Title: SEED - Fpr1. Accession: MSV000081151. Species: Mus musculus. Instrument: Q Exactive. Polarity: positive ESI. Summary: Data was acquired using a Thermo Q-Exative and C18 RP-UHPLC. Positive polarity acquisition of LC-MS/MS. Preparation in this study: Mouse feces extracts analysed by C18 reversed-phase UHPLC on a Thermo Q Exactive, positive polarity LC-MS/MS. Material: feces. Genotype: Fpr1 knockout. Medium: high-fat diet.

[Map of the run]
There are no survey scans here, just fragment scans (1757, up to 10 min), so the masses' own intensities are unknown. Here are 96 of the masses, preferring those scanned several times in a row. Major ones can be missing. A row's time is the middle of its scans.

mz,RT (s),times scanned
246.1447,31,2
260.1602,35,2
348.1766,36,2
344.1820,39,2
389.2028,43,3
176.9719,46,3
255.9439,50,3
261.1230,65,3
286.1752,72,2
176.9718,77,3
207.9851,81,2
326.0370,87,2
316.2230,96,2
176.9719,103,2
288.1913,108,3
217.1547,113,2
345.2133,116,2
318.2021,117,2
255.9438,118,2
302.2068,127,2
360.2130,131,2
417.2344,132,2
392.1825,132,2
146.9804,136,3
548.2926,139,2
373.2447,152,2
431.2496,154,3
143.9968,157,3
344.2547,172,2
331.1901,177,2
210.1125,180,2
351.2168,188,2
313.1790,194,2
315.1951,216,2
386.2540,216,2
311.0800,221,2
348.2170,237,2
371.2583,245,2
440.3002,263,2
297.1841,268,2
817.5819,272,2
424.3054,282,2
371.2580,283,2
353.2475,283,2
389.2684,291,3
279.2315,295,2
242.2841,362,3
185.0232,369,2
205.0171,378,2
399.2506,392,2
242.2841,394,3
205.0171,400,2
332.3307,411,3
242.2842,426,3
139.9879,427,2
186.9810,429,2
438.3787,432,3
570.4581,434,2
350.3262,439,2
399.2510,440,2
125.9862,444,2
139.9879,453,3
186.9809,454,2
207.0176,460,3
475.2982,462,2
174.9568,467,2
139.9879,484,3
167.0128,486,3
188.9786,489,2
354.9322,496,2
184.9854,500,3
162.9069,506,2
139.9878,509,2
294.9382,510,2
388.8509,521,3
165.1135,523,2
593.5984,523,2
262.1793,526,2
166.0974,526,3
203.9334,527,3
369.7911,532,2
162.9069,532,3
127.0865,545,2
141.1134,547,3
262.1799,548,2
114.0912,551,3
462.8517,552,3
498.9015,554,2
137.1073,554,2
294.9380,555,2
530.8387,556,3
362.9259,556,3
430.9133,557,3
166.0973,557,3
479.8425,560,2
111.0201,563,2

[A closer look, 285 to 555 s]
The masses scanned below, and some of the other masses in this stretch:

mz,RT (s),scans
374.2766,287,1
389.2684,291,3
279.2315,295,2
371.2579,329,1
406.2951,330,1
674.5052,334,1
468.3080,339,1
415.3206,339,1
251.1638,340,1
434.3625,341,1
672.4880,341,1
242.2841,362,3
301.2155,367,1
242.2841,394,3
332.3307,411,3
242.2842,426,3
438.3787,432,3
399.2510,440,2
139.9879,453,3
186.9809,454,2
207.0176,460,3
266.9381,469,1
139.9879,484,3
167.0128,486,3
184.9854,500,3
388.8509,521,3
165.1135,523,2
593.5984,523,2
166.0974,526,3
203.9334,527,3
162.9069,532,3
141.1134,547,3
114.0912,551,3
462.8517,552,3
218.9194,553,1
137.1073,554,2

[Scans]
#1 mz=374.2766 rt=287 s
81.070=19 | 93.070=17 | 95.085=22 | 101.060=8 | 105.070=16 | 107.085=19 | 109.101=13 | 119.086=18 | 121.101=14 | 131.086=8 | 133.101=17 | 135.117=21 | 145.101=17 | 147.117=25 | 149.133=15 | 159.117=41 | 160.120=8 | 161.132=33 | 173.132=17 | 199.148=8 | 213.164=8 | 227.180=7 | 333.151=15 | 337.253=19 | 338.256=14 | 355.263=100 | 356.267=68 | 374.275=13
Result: Ion formula probably C24H37O3+. The selected precursor is its M+1 isotope peak.

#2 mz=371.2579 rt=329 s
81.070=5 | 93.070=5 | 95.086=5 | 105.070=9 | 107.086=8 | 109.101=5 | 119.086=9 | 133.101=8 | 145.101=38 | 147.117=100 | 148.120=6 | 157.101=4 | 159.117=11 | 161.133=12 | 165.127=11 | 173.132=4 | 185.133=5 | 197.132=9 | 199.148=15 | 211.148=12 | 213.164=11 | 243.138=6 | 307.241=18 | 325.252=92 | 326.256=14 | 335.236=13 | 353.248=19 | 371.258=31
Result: Ion formula C24H35O3+; adduct and structure open. Class: Steroids and steroid derivatives.

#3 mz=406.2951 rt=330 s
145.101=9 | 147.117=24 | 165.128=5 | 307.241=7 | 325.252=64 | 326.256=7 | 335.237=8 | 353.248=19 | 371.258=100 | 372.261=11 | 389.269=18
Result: Ion formula C24H40NO4+; adduct and structure open. Class: Steroids and steroid derivatives.

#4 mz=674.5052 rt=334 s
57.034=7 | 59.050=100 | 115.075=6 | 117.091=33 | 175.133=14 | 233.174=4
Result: C33H68O12, seen as [M+NH4]+; assigned to PPG (11), CC(O)COC(C)COC(C)COC(C)COC(C)COC(C)COC(C)COC(C)COC(C)COC(C)COC(C)CO. Class: Organooxygen compounds.
Ranked candidates for C33H68O12 [M+NH4]+:
PPG (11), CC(O)COC(C)COC(C)COC(C)COC(C)COC(C)COC(C)COC(C)COC(C)COC(C)COC(C)CO, p=94%
none of these, p=6%

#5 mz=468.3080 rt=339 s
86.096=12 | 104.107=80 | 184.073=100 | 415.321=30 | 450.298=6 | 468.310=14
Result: [M+H]+ of LPC 14:0, C22H46NO7P (rule-based lipid annotation).

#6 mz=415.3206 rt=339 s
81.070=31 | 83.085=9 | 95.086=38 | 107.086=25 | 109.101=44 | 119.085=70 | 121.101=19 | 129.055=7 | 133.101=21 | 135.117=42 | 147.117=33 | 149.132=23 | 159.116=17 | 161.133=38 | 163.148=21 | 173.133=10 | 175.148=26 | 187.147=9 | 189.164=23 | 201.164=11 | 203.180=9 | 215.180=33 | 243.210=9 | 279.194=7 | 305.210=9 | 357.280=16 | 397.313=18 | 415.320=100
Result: Ion formula C27H43O3+; adduct and structure open. Class: Steroids and steroid derivatives.

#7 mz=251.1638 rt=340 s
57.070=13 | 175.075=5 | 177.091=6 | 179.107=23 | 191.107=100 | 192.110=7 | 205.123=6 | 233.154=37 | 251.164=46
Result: Ion C15H23O3+, likely [M+H]+ of C15H22O3; structure open.

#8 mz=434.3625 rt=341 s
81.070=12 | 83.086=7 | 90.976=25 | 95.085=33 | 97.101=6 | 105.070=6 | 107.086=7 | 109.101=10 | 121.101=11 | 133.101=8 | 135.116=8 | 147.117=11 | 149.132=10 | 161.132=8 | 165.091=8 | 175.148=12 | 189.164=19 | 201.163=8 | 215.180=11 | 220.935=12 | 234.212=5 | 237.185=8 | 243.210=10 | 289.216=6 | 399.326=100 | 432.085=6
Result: Ion formula C27H48NO3+; adduct and structure open.

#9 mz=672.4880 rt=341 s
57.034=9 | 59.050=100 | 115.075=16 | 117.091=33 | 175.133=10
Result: Ion C33H70NO12+, likely [M+NH4]+ of C33H66O12; structure open.
Ranked candidates for C33H66O12 [M+NH4]+:
CC(O)COC(C)COC(C)COC(C)COC(C)COC(C)COC(C)COC(C)COC(C)COC(C)COCC1CO1 (in silico), p=8%
CC(CO)OCC(C)OCC(C)OCC(C)OCC(C)OCC(C)OCC(C)OCC(C)OCC(C)OCC(C)OCC1CO1 (in silico), p=3%
none of these, p=89%

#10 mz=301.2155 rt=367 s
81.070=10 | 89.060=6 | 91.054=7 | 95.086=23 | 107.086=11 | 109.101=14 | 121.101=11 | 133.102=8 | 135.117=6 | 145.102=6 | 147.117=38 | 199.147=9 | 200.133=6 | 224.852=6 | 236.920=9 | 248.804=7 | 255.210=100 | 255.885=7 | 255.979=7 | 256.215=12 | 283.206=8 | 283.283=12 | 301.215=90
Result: Ion C20H29O2+, likely [M+H]+ of C20H28O2; structure open. Class: Prenol lipids.
Ranked candidates for C20H28O2 [M+H]+:
C=C1CC23CC1CCC2C12CCCC(C)(COC1=O)C2C3C, p=7%
Tetrachyrin, C=C1CC23CCC4C5(C)CCCC4(OC5=O)C2(C)CCC1C3, p=5%
Grandiflorenic acid, C=C1CC23CCC4C(C)(C(=O)O)CCCC4(C)C2=CCC1C3, p=4%
C=C1CC2C1CC=C1C2CCC2C(C)(C(=O)O)CCCC12C, p=4%
Doianoterpene A, CC1=CC23CCC4C5(C)CCCC4(C(=O)OC5)C2CCC1C3, p=3%
none of these, p=77%

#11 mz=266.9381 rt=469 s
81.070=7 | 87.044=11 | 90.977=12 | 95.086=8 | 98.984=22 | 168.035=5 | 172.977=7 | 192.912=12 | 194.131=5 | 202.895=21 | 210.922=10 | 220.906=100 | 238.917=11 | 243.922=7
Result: Likely inorganic or metal-containing ion.

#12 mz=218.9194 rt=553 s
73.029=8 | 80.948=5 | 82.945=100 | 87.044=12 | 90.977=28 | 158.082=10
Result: Ion formula probably C3HCl2F3NaO2+.
Ranked candidates for C3HCl2F3O2 [M+Na]+:
dichloromethyl 2,2,2-trifluoroacetate, O=C(OC(Cl)Cl)C(F)(F)F, p=36%
none of these, p=64%

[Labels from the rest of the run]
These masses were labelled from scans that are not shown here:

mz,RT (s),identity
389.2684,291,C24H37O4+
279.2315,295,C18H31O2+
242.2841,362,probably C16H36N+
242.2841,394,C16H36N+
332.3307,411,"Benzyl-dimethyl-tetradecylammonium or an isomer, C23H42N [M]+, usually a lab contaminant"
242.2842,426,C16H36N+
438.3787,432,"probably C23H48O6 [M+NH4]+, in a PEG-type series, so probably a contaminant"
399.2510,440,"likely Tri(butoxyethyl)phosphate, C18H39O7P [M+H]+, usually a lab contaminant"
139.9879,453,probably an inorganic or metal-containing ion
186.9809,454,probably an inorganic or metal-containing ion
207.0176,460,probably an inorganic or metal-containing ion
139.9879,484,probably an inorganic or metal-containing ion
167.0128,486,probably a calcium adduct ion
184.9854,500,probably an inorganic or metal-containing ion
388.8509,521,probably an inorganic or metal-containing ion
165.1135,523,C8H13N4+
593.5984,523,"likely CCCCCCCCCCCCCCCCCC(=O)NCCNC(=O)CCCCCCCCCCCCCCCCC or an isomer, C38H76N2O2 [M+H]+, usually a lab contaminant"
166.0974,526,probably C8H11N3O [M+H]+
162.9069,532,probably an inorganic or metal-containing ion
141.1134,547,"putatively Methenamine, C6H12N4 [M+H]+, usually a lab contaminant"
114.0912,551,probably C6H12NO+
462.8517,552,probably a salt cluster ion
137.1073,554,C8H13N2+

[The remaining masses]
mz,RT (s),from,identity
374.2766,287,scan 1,perhaps an isotope peak of C24H37O3+
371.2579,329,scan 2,C24H35O3+
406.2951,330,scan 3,C24H40NO4+
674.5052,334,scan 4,"PPG (11), C33H68O12 [M+NH4]+, usually a lab contaminant"
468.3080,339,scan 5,"LPC 14:0, C22H46NO7P [M+H]+"
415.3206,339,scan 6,C27H43O3+
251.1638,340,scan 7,probably C15H22O3 [M+H]+
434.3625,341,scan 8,C27H48NO3+
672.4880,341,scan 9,probably C33H66O12 [M+NH4]+
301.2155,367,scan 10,probably C20H28O2 [M+H]+
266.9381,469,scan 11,probably an inorganic or metal-containing ion
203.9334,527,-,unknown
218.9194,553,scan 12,tentatively C3HCl2F3NaO2+